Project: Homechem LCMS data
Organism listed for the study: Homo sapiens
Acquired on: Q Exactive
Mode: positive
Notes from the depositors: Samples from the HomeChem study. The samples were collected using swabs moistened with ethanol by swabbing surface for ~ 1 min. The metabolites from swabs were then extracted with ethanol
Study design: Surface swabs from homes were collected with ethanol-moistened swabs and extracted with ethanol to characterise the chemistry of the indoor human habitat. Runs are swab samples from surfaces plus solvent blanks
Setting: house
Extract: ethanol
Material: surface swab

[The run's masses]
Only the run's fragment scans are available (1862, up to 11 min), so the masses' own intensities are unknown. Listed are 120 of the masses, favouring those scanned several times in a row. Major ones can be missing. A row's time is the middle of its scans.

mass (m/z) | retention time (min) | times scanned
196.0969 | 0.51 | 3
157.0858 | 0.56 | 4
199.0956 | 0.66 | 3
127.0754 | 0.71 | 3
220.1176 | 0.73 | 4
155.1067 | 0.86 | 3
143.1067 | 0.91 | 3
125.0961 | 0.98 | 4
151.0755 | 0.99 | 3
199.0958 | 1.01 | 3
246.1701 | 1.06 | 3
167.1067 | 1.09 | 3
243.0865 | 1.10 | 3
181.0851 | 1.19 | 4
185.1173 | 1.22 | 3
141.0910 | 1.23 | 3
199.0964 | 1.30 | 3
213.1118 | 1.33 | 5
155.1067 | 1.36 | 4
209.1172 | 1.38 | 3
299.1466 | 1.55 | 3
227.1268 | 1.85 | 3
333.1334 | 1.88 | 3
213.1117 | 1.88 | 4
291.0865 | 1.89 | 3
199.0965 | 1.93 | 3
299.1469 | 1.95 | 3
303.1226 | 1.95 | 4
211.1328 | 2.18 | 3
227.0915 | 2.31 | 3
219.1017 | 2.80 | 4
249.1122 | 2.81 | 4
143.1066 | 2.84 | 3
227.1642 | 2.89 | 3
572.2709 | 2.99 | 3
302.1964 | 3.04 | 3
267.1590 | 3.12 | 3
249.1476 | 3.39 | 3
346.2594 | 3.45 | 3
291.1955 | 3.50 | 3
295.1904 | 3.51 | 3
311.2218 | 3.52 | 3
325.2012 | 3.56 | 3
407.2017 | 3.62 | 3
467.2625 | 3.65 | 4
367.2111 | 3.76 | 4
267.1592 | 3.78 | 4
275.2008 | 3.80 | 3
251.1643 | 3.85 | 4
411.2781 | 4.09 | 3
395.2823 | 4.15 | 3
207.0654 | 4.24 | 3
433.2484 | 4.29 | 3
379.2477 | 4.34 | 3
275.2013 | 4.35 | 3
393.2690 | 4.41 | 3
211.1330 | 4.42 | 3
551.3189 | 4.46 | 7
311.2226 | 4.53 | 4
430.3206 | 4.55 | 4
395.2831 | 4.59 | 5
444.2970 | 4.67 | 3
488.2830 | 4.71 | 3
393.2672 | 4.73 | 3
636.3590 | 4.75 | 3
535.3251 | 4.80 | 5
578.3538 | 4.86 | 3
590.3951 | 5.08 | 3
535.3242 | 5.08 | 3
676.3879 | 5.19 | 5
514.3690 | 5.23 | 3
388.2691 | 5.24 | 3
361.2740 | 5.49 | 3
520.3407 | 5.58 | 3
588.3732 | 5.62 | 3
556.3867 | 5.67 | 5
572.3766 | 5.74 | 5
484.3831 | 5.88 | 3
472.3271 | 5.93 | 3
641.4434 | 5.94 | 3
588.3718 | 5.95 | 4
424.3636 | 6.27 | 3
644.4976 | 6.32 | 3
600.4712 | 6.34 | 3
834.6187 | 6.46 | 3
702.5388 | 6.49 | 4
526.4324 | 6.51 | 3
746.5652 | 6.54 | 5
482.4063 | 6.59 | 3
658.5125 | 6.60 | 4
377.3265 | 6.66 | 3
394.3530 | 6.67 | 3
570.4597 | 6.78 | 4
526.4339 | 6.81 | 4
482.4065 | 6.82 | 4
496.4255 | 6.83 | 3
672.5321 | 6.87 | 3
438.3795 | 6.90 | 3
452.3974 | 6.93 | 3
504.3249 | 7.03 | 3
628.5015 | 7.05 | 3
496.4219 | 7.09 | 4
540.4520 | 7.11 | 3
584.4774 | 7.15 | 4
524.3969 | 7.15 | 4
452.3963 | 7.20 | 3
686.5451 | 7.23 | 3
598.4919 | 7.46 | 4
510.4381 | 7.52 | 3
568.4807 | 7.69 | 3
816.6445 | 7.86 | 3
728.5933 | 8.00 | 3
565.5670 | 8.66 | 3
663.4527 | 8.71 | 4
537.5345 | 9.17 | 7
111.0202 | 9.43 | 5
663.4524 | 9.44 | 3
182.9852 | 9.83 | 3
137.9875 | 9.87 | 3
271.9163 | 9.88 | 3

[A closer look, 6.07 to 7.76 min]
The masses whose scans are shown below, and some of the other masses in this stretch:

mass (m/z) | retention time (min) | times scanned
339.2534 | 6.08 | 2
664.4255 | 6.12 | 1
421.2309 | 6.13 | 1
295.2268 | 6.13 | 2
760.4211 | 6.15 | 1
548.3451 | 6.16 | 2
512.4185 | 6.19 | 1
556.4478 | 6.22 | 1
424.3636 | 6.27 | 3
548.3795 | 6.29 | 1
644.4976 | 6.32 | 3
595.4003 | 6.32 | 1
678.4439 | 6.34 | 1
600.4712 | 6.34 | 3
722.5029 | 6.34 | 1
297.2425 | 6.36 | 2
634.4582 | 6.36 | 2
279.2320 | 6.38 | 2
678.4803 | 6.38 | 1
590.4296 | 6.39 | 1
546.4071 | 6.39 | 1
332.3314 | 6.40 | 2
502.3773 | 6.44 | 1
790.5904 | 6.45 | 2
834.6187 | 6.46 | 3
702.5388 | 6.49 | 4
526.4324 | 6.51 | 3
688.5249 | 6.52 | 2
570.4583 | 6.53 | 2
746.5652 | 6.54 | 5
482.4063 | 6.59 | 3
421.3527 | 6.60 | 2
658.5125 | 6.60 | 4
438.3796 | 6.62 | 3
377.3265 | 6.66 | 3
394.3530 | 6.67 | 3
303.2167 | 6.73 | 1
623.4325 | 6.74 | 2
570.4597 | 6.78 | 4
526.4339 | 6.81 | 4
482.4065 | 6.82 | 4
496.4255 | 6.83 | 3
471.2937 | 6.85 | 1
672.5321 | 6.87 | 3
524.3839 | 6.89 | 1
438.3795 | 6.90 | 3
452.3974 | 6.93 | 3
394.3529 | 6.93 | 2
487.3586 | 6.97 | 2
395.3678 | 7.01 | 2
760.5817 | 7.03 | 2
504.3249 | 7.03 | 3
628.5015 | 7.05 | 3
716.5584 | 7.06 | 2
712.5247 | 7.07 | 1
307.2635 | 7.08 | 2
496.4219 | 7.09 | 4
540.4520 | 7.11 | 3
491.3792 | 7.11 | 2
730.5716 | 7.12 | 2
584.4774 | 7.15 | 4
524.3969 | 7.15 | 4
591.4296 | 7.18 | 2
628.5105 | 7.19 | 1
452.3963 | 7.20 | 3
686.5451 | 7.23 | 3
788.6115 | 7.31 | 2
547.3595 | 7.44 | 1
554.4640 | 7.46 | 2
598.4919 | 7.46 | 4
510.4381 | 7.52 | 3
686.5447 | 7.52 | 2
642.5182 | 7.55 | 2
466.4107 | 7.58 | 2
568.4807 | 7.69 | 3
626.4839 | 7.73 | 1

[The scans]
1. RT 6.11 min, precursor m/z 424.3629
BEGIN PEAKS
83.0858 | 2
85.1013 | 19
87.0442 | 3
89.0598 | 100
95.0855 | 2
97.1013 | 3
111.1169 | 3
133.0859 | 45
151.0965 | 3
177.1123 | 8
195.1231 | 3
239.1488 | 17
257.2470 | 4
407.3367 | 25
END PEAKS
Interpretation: [M+NH4]+ of C22H46O6; probably Laureth-5, CCCCCCCCCCCCOCCOCCOCCOCCOCCO or a near isomer. Confidence 0.82. Likely class: Organooxygen compounds.
Peaks: 85.1013 C6H13+ | 239.1488 C10H23O6+ loss of C12H27N | 407.3367 C22H47O6+ loss of NH3

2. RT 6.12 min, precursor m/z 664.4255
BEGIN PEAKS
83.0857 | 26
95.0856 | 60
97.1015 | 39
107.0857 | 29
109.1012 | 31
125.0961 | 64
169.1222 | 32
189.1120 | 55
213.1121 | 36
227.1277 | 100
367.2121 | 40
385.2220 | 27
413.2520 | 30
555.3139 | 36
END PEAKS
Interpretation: Low-mass fragments fit 169.1222 C10H17O2+, 109.1012 C8H13+, 107.0857 C8H11+, 97.1015 C7H13+, 95.0856 C7H11+, 83.0857 C6H11+. No formula scored well. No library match.

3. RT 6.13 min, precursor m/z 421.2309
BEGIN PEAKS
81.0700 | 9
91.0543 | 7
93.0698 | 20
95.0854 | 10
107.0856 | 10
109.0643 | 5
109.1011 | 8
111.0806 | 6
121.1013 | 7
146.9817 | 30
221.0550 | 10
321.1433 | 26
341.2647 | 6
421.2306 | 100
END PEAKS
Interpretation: Tentatively Tri(butoxyethyl)phosphate, CCCCOCCOP(=O)(OCCOCCCC)OCCOCCCC or a related isomer (C18H39O7P, [M+Na]+). A better scan would help confirm this. Confidence 0.57.
Peaks: 81.0700 C6H9+ | 91.0543 C7H7+ | 93.0698 C7H9+ | 95.0854 C7H11+ | 107.0856 C8H11+ | 109.0643 C7H9O+ | 109.1011 C8H13+ | 111.0806 C7H11O+ | 146.9817 C2H5NaO4P+ | 221.0550 C6H15NaO5P+ | 321.1433 C12H27NaO6P+ loss of C6H12O | 421.2306 C18H39NaO7P+ precursor
Structure candidates for C18H39O7P [M+Na]+, most likely first: 42% Tri(butoxyethyl)phosphate, CCCCOCCOP(=O)(OCCOCCCC)OCCOCCCC | 4% tris[2-(2-methylpropoxy)ethyl] phosphate, CC(C)COCCOP(=O)(OCCOCC(C)C)OCCOCC(C)C | 54% none of these

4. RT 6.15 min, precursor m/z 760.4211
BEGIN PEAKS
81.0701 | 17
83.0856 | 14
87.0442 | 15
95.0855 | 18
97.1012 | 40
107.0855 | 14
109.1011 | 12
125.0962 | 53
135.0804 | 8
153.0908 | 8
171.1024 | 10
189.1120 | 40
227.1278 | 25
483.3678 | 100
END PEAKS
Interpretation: Best ion formula, uncertain: C34H67NO15P+. Another ion of the same compound would help confirm this. Confidence 0.57.
Peaks: 81.0701 C6H9+ | 83.0856 C6H11+ | 87.0442 C4H7O2+ | 95.0855 C7H11+ | 97.1012 C7H13+ | 107.0855 C8H11+ | 109.1011 C8H13+ | 153.0908 C9H13O2+ | 171.1024 C9H15O3+ | 189.1120 C9H17O4+ | 227.1278 C12H19O4+ | 483.3678 C28H51O6+

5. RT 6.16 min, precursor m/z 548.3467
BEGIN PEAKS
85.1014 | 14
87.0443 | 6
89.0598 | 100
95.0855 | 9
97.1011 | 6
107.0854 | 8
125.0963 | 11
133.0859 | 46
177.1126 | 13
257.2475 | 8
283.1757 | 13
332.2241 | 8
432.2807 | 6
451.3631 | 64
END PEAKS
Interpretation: Tentatively CCCCCCCCCCCCOCCOCCOCCOCCOCCOCCOS(=O)(=O)O or a related isomer (C24H50O10S, [M+NH4]+). Confidence 0.65.
Peaks: 85.1014 C6H13+ | 87.0443 C4H7O2+ | 89.0598 C4H9O2+ | 95.0855 C7H11+ | 97.1011 C7H13+ | 107.0854 C8H11+ | 133.0859 C6H13O3+ | 177.1126 C8H17O4+ | 257.2475 C16H33O2+ | 283.1757 C12H27O7+ | 451.3631 C24H51O7+ loss of H3NO3S

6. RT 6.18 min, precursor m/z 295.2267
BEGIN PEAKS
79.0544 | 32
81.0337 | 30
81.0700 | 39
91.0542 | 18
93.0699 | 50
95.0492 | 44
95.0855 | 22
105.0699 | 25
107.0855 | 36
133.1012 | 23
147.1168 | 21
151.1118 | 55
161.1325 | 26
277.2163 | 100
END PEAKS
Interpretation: Ion C18H31O3+, likely [M+H]+ of C18H30O3; structure open. Confidence 0.97.
Peaks: 79.0544 C6H7+ | 81.0337 C5H5O+ | 81.0700 C6H9+ | 91.0542 C7H7+ | 93.0699 C7H9+ | 95.0492 C6H7O+ | 95.0855 C7H11+ | 105.0699 C8H9+ loss of C10H22O3 | 107.0855 C8H11+ loss of C10H20O3 | 133.1012 C10H13+ loss of C8H18O3 | 147.1168 C11H15+ loss of C7H16O3 | 151.1118 C10H15O+ loss of C8H16O2 | 161.1325 C12H17+ loss of C6H14O3 | 277.2163 C18H29O2+ loss of H2O

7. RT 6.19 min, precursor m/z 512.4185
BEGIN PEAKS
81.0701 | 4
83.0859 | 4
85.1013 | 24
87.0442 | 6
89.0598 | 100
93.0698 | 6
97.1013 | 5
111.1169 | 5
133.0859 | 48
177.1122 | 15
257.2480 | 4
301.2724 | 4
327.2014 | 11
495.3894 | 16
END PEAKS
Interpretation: Tentatively Dodecylheptaglycol, CCCCCCCCCCCCOCCOCCOCCOCCOCCOCCOCCO or a related isomer (C26H54O8, [M+NH4]+). Confidence 0.69.
Peaks: 85.1013 C6H13+ | 87.0442 C4H7O2+ | 89.0598 C4H9O2+ | 93.0698 C7H9+ | 97.1013 C7H13+ | 111.1169 C8H15+ | 133.0859 C6H13O3+ | 177.1122 C8H17O4+ | 257.2480 C16H33O2+ | 327.2014 C14H31O8+ loss of C12H27N | 495.3894 C26H55O8+ loss of NH3

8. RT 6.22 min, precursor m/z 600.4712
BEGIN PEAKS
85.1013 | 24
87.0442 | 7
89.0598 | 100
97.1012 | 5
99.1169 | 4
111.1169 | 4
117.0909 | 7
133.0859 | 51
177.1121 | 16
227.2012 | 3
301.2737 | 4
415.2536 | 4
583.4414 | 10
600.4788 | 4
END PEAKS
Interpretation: Low-mass fragments fit 133.0859 C6H13O3+, 117.0909 C6H13O2+, 89.0598 C4H9O2+, 87.0442 C4H7O2+, 85.1013 C6H13+. No formula scored well. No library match.

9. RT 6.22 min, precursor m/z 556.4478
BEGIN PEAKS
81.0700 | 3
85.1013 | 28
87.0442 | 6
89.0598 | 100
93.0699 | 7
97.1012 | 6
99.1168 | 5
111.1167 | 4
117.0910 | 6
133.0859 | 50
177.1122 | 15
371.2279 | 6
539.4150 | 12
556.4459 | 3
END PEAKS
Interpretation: Low-mass fragments fit 133.0859 C6H13O3+, 117.0910 C6H13O2+, 97.1012 C7H13+, 93.0699 C7H9+, 89.0598 C4H9O2+, 87.0442 C4H7O2+, 85.1013 C6H13+. No formula scored well. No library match.

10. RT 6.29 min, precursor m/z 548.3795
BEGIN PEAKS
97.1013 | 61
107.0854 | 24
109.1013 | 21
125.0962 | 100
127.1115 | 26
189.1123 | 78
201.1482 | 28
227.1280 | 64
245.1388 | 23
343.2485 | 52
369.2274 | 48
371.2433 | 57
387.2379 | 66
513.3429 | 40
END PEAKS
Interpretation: Best ion formula, uncertain: C28H54NO9+.
Peaks: 97.1013 C7H13+ | 107.0854 C8H11+ | 109.1013 C8H13+ | 127.1115 C8H15O+ | 189.1123 C9H17O4+ | 201.1482 C11H21O3+ | 227.1280 C12H19O4+ | 245.1388 C12H21O5+ | 343.2485 C19H35O5+ | 371.2433 C20H35O6+ loss of C8H19NO3 | 387.2379 C20H35O7+ loss of C8H19NO2 | 513.3429 C28H49O8+ loss of H2O + NH3

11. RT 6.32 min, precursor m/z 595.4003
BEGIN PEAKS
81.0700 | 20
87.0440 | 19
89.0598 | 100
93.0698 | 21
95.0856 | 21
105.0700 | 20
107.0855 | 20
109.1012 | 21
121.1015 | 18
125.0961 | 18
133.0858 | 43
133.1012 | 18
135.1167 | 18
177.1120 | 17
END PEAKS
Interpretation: Best ion formula, uncertain: C37H55O6+. Another ion of the same compound would help confirm this. Confidence 0.58.
Peaks: 81.0700 C6H9+ | 87.0440 C4H7O2+ | 93.0698 C7H9+ | 95.0856 C7H11+ | 105.0700 C8H9+ | 107.0855 C8H11+ | 109.1012 C8H13+ | 133.1012 C10H13+ | 135.1167 C10H15+

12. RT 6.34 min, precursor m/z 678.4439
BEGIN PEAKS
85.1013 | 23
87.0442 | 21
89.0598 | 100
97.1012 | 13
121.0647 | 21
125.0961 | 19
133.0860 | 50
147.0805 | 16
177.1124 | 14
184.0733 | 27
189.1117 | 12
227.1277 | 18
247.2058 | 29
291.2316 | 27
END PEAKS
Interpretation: Low-mass fragments fit 133.0860 C6H13O3+, 121.0647 C8H9O+, 97.1012 C7H13+, 89.0598 C4H9O2+, 87.0442 C4H7O2+, 85.1013 C6H13+. No formula scored well. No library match.

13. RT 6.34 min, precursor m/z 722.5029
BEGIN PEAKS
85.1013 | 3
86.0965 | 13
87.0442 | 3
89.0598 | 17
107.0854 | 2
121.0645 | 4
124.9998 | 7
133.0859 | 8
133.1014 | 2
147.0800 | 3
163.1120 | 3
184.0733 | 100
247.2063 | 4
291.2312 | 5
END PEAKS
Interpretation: Low-mass fragments fit 133.0859 C6H13O3+, 89.0598 C4H9O2+, 86.0965 C5H12N+. No formula scored well. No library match.

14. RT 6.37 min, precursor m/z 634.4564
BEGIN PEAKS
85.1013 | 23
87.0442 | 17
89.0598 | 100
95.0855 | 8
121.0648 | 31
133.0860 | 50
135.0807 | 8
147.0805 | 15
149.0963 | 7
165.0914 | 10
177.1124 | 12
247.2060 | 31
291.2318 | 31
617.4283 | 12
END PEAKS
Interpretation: Precursor loses NH3 to 617.4283. Low-mass fragments fit 165.0914 C10H13O2+, 149.0963 C10H13O+, 133.0860 C6H13O3+, 121.0648 C8H9O+, 95.0855 C7H11+, 89.0598 C4H9O2+, 87.0442 C4H7O2+, 85.1013 C6H13+. No formula scored well. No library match.

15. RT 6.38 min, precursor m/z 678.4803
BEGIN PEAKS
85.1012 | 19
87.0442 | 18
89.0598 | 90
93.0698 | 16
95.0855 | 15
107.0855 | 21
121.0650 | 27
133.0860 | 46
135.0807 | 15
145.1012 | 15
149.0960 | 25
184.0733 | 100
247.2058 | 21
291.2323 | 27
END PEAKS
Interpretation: Low-mass fragments fit 149.0960 C10H13O+, 145.1012 C11H13+, 133.0860 C6H13O3+, 121.0650 C8H9O+, 107.0855 C8H11+, 95.0855 C7H11+, 93.0698 C7H9+, 89.0598 C4H9O2+, 87.0442 C4H7O2+, 85.1012 C6H13+. No formula scored well. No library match.

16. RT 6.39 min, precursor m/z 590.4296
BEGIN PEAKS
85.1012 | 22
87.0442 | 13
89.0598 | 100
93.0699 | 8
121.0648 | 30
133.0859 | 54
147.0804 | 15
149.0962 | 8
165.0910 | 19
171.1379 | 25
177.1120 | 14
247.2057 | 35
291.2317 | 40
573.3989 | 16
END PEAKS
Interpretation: Tentatively CCCCCCCCCc1ccc(OCCOCCOCCOCCOCCOCCOCCOCCO)cc1 or a related isomer (C31H56O9, [M+NH4]+). Confidence 0.52.
Peaks: 85.1012 C6H13+ | 87.0442 C4H7O2+ | 93.0699 C7H9+ | 121.0648 C8H9O+ | 147.0804 C10H11O+ | 149.0962 C10H13O+ | 165.0910 C10H13O2+ | 171.1379 C10H19O2+ | 247.2057 C17H27O+ | 291.2317 C19H31O2+ | 573.3989 C31H57O9+ loss of NH3
Structure candidates for C31H56O9 [M+NH4]+, most likely first: 30% CCCCCCCCCc1ccc(OCCOCCOCCOCCOCCOCCOCCOCCO)cc1 | 20% CCCCCCC(C)(C)c1ccc(OCCOCCOCCOCCOCCOCCOCCOCCO)cc1 | 50% none of these

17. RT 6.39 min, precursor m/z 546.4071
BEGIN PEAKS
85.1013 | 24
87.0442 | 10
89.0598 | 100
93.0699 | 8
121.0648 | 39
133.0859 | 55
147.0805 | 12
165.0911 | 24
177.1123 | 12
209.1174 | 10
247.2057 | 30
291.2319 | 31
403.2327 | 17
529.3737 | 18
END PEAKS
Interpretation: Low-mass fragments fit 133.0859 C6H13O3+, 121.0648 C8H9O+, 93.0699 C7H9+, 89.0598 C4H9O2+, 87.0442 C4H7O2+, 85.1013 C6H13+. No formula scored well. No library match.

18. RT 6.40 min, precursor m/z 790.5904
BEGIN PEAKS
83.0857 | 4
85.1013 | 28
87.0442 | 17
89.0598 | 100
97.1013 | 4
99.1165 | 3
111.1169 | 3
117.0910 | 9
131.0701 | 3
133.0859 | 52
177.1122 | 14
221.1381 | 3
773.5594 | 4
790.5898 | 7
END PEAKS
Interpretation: Ion C39H84NO14+, likely [M+NH4]+ of C39H80O14; structure open. Confidence 0.84.
Peaks: 85.1013 C6H13+ | 87.0442 C4H7O2+ | 89.0598 C4H9O2+ | 97.1013 C7H13+ | 117.0910 C6H13O2+ | 133.0859 C6H13O3+ | 177.1122 C8H17O4+ | 773.5594 C39H81O14+ loss of NH3 | 790.5898 C39H84NO14+ precursor
Structure candidates for C39H80O14 [M+NH4]+, most likely first: 45% CCCCCCCCCCCCCOCCOCCOCCOCCOCCOCCOCCOCCOCCOCCOCCOCCOCCO | 5% CC(C)CCCCCCCCCCOCCOCCOCCOCCOCCOCCOCCOCCOCCOCCOCCOCCOCCO | 50% none of these

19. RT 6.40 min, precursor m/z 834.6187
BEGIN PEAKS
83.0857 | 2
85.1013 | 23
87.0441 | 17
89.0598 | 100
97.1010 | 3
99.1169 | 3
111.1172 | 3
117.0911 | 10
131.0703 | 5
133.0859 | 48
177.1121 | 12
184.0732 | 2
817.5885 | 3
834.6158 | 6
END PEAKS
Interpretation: Tentatively CCCCCCCCCCCCCOCCOCCOCCOCCOCCOCCOCCOCCOCCOCCOCCOCCOCCOCCO or a related isomer (C41H84O15, [M+NH4]+). Confidence 0.51.
Peaks: 85.1013 C6H13+ | 87.0441 C4H7O2+ | 89.0598 C4H9O2+ | 117.0911 C6H13O2+ | 131.0703 C6H11O3+ | 133.0859 C6H13O3+ | 177.1121 C8H17O4+ | 834.6158 C41H88NO15+ precursor
Structure candidates for C41H84O15 [M+NH4]+, most likely first: 37% CCCCCCCCCCCCCOCCOCCOCCOCCOCCOCCOCCOCCOCCOCCOCCOCCOCCOCCO | 5% CC(C)CCCCCCCCCCOCCOCCOCCOCCOCCOCCOCCOCCOCCOCCOCCOCCOCCOCCO | 58% none of these

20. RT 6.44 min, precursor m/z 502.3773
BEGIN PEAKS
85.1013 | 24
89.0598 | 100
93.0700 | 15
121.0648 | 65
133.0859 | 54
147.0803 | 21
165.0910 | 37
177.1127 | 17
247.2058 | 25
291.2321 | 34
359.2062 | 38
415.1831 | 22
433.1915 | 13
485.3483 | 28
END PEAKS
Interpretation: Low-mass fragments fit 133.0859 C6H13O3+, 121.0648 C8H9O+, 93.0700 C7H9+, 89.0598 C4H9O2+, 85.1013 C6H13+. No formula scored well. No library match.

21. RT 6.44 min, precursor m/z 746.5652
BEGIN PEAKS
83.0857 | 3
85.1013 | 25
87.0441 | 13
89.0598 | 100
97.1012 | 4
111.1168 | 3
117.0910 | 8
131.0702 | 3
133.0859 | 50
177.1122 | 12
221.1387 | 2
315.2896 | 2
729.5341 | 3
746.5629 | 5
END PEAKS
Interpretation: Tentatively CCCCCCCCCCCCCOCCOCCOCCOCCOCCOCCOCCOCCOCCOCCOCCOCCO or a related isomer (C37H76O13, [M+NH4]+). Confidence 0.51.
Peaks: 85.1013 C6H13+ | 87.0441 C4H7O2+ | 89.0598 C4H9O2+ | 117.0910 C6H13O2+ | 133.0859 C6H13O3+ | 177.1122 C8H17O4+ | 746.5629 C37H80NO13+ precursor
Structure candidates for C37H76O13 [M+NH4]+, most likely first: 37% CCCCCCCCCCCCCOCCOCCOCCOCCOCCOCCOCCOCCOCCOCCOCCOCCO | 4% CC(C)CCCCCCCCCCOCCOCCOCCOCCOCCOCCOCCOCCOCCOCCOCCOCCO | 59% none of these

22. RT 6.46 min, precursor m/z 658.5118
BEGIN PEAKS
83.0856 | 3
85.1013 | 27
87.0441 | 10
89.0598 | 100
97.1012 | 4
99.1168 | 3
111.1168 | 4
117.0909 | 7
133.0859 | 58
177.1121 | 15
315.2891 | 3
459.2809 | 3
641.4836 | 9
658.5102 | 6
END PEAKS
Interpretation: Tentatively C13-Alcohol-10-ethoxylate, CCCCCCCCCCCCCOCCOCCOCCOCCOCCOCCOCCOCCOCCOCCO or a related isomer (C33H68O11, [M+NH4]+). Confidence 0.52. Likely class: Organooxygen compounds.
Peaks: 85.1013 C6H13+ | 87.0441 C4H7O2+ | 89.0598 C4H9O2+ | 97.1012 C7H13+ | 111.1168 C8H15+ | 117.0909 C6H13O2+ | 133.0859 C6H13O3+ | 177.1121 C8H17O4+ | 641.4836 C33H69O11+ loss of NH3 | 658.5102 C33H72NO11+ precursor
Structure candidates for C33H68O11 [M+NH4]+, most likely first: 41% C13-Alcohol-10-ethoxylate, CCCCCCCCCCCCCOCCOCCOCCOCCOCCOCCOCCOCCOCCOCCO | 5% CC(C)CCCCCCCCCCOCCOCCOCCOCCOCCOCCOCCOCCOCCOCCO | 54% none of these

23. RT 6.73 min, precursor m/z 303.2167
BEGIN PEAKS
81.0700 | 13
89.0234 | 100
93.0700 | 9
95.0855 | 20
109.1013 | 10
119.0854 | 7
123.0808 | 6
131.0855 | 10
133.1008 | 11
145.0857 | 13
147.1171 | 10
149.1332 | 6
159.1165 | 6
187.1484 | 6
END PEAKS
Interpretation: Ion C16H31O5+, likely [M+H]+ of C16H30O5; structure open. Confidence 0.92.
Peaks: 81.0700 C6H9+ | 89.0234 C3H5O3+ | 93.0700 C7H9+ | 95.0855 C7H11+ | 109.1013 C8H13+ loss of C8H18O5 | 119.0854 C9H11+ | 131.0855 C10H11+ | 133.1008 C10H13+ | 145.0857 C7H13O3+ loss of C9H18O2 | 147.1171 C11H15+ | 149.1332 C11H17+ | 159.1165 C12H15+ | 187.1484 C14H19+

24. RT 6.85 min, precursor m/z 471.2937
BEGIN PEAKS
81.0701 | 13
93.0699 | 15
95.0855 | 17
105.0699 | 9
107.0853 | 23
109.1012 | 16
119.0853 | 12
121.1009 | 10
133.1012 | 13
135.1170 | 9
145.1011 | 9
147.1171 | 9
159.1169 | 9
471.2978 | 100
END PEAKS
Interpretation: Low-mass fragments fit 159.1169 C12H15+, 147.1171 C11H15+, 145.1011 C11H13+, 135.1170 C10H15+, 133.1012 C10H13+, 119.0853 C9H11+, 109.1012 C8H13+, 107.0853 C8H11+, 105.0699 C8H9+, 95.0855 C7H11+, 93.0699 C7H9+, 81.0701 C6H9+. Tentative formulas, best first: C25H43O8+ 0.13. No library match.

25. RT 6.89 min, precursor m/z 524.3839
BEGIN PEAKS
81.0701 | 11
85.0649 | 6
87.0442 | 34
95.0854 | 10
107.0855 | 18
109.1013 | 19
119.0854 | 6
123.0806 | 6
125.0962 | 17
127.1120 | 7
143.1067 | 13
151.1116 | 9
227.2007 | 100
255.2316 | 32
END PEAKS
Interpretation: Low-mass fragments fit 151.1116 C10H15O+, 143.1067 C8H15O2+, 127.1120 C8H15O+, 119.0854 C9H11+, 109.1013 C8H13+, 107.0855 C8H11+, 95.0854 C7H11+, 87.0442 C4H7O2+, 85.0649 C5H9O+, 81.0701 C6H9+. Tentative formulas, best first: C32H50N3O3+ 0.12. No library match.

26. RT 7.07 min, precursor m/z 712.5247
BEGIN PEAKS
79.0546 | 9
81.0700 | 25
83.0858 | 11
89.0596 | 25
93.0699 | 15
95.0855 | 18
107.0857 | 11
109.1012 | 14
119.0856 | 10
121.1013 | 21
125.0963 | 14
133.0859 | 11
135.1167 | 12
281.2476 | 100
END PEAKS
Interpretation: Low-mass fragments fit 135.1167 C10H15+, 133.0859 C6H13O3+, 119.0856 C9H11+, 109.1012 C8H13+, 107.0857 C8H11+, 95.0855 C7H11+, 93.0699 C7H9+, 89.0596 C4H9O2+, 83.0858 C6H11+, 81.0700 C6H9+, 79.0546 C6H7+. No formula scored well. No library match.

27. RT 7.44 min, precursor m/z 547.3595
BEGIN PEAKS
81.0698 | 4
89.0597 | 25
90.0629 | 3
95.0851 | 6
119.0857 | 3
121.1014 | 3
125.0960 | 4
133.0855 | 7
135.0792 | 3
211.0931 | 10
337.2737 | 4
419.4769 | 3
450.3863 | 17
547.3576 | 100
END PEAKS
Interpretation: Best ion formula, uncertain: C30H52NaO7+.
Peaks: 81.0698 C6H9+ | 95.0851 C7H11+ | 119.0857 C9H11+ | 337.2737 C21H37O3+ | 547.3576 C30H52NaO7+ precursor

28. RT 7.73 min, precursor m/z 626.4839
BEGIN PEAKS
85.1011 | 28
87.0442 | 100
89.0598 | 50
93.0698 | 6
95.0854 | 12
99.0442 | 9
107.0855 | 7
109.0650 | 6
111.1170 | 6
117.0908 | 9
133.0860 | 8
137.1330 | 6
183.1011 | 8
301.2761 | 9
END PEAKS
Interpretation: Ion C32H68NO10+, likely [M+NH4]+ of C32H64O10; structure open. Confidence 0.96.
Peaks: 85.1011 C6H13+ | 87.0442 C4H7O2+ | 89.0598 C4H9O2+ | 93.0698 C7H9+ | 95.0854 C7H11+ | 99.0442 C5H7O2+ | 107.0855 C8H11+ | 109.0650 C7H9O+ | 111.1170 C8H15+ | 117.0908 C6H13O2+ | 133.0860 C6H13O3+ | 137.1330 C10H17+ | 183.1011 C10H15O3+
Structure candidates for C32H64O10 [M+NH4]+, most likely first: 5% C=COCCOCCOCCOCCOCCOCCOCCOCCOCCOCCCCCCCCCCCC | 5% CCCCCCCCCCCCCCOCCOCCOCCOCCOCCOCCOCCOCCOC(C)=O (in silico) | 90% none of these

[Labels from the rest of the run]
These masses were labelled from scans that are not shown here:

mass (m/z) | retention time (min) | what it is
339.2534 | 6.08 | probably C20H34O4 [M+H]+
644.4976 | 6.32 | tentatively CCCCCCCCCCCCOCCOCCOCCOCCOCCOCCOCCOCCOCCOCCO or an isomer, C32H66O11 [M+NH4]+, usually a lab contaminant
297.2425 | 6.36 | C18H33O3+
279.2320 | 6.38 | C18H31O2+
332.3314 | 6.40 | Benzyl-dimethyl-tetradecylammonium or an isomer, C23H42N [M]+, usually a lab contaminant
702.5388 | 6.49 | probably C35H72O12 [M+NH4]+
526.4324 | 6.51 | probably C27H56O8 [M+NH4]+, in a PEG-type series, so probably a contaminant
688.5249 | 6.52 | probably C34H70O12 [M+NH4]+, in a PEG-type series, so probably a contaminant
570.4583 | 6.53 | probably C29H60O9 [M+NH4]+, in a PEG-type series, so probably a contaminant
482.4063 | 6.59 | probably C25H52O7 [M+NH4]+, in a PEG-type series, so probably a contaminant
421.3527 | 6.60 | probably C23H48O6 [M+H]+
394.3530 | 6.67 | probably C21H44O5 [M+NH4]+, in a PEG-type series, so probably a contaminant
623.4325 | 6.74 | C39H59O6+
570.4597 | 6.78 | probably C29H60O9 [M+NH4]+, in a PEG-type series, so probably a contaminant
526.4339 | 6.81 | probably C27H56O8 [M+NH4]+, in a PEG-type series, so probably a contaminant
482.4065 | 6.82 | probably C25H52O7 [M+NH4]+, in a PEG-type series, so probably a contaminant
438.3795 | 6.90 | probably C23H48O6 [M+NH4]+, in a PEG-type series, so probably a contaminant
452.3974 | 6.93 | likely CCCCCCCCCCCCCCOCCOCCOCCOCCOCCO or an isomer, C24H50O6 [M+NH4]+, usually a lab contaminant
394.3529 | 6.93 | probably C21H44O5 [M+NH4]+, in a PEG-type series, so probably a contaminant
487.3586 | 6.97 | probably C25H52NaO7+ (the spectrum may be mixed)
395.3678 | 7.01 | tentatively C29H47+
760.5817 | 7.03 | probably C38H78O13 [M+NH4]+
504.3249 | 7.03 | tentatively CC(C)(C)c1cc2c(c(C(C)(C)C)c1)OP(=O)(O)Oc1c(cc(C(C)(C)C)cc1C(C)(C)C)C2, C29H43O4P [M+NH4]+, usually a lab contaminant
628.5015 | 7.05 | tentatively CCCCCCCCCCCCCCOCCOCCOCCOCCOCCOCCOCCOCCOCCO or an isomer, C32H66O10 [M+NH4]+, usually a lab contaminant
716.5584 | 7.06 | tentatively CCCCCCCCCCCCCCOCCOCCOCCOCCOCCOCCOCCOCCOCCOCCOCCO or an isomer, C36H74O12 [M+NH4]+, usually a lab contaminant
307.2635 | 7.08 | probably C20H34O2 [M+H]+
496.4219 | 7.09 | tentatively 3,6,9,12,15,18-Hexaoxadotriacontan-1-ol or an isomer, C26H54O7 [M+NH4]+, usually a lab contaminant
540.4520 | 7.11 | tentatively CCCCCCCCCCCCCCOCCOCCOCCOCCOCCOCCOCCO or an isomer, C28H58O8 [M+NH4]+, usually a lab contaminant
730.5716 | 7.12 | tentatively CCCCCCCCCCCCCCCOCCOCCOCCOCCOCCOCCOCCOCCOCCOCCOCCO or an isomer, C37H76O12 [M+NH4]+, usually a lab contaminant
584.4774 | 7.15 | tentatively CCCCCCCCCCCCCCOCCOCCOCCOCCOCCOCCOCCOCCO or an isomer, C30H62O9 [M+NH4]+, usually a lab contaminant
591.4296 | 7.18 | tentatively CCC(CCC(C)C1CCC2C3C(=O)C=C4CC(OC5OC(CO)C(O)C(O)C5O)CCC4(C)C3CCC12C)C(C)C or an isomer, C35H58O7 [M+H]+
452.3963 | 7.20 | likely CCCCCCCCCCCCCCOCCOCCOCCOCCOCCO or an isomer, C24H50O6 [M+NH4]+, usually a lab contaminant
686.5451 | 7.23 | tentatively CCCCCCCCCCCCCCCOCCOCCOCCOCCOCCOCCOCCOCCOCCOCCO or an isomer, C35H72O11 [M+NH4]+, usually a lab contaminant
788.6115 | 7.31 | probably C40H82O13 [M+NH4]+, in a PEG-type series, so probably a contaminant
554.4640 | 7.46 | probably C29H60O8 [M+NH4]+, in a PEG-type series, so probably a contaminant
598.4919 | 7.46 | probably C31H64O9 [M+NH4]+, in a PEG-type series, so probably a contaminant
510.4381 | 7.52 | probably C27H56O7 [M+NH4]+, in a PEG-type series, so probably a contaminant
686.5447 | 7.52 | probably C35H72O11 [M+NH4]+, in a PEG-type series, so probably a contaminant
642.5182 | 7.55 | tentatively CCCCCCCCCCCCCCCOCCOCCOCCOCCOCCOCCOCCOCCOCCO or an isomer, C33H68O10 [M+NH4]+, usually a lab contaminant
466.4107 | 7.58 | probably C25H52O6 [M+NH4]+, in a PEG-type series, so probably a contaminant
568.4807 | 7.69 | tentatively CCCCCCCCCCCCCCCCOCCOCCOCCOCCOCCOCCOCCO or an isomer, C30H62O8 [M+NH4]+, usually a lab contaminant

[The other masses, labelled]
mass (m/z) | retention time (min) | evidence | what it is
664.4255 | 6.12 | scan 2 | unlabelled
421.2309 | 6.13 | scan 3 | tentatively Tri(butoxyethyl)phosphate or an isomer, C18H39O7P [M+Na]+, usually a lab contaminant
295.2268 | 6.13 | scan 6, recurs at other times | probably C18H30O3 [M+H]+ (perhaps background, or a peak's tail)
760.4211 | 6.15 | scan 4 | tentatively C34H67NO15P+
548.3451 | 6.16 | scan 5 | tentatively CCCCCCCCCCCCOCCOCCOCCOCCOCCOCCOS(=O)(=O)O or an isomer, C24H50O10S [M+NH4]+, usually a lab contaminant
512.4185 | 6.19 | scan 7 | tentatively Dodecylheptaglycol or an isomer, C26H54O8 [M+NH4]+, usually a lab contaminant
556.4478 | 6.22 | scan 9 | unlabelled
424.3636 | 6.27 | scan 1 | likely Laureth-5 or an isomer, C22H46O6 [M+NH4]+, usually a lab contaminant
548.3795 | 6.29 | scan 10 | tentatively C28H54NO9+
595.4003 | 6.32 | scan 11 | tentatively C37H55O6+
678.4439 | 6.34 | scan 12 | unlabelled
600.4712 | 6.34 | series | likely a PEG-type polymer or detergent, one of a series 44.026 Da apart in neutral mass
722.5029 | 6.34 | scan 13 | unlabelled
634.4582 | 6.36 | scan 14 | unlabelled
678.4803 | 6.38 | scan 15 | unlabelled
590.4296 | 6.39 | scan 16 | tentatively CCCCCCCCCc1ccc(OCCOCCOCCOCCOCCOCCOCCOCCO)cc1 or an isomer, C31H56O9 [M+NH4]+, usually a lab contaminant
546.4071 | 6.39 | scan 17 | unlabelled
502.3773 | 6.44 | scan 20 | unlabelled
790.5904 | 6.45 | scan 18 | probably C39H80O14 [M+NH4]+
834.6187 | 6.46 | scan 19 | tentatively CCCCCCCCCCCCCOCCOCCOCCOCCOCCOCCOCCOCCOCCOCCOCCOCCOCCOCCO or an isomer, C41H84O15 [M+NH4]+, usually a lab contaminant
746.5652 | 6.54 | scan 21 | tentatively CCCCCCCCCCCCCOCCOCCOCCOCCOCCOCCOCCOCCOCCOCCOCCOCCO or an isomer, C37H76O13 [M+NH4]+, usually a lab contaminant
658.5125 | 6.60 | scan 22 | tentatively C13-Alcohol-10-ethoxylate or an isomer, C33H68O11 [M+NH4]+, usually a lab contaminant
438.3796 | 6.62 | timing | probably [M+NH4]+ of the molecule that gives 421.3527 (C23H48O6)
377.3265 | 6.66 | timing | probably [M+H]+ of the molecule that gives 394.3530 (C21H44O5), in a PEG-type series, so probably a contaminant
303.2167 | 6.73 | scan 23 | probably C16H30O5 [M+H]+
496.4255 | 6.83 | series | likely a PEG-type polymer or detergent, one of a series 44.026 Da apart in neutral mass
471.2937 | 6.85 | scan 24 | unlabelled
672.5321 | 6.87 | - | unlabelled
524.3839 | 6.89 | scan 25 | unlabelled
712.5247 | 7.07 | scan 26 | unlabelled
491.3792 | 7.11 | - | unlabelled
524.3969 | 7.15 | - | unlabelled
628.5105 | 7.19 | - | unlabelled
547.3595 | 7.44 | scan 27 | tentatively C30H52NaO7+
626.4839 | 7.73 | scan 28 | probably C32H64O10 [M+NH4]+

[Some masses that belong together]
- At 6.60 min, 2 masses probably come from one molecule, C23H48O6: 421.3527 [M+H]+ and 438.3796 [M+NH4]+.
- At 6.67 min, 2 masses probably come from one molecule, C21H44O5, in a PEG-type series, so probably a contaminant: 394.3530 [M+NH4]+ and 377.3265 [M+H]+.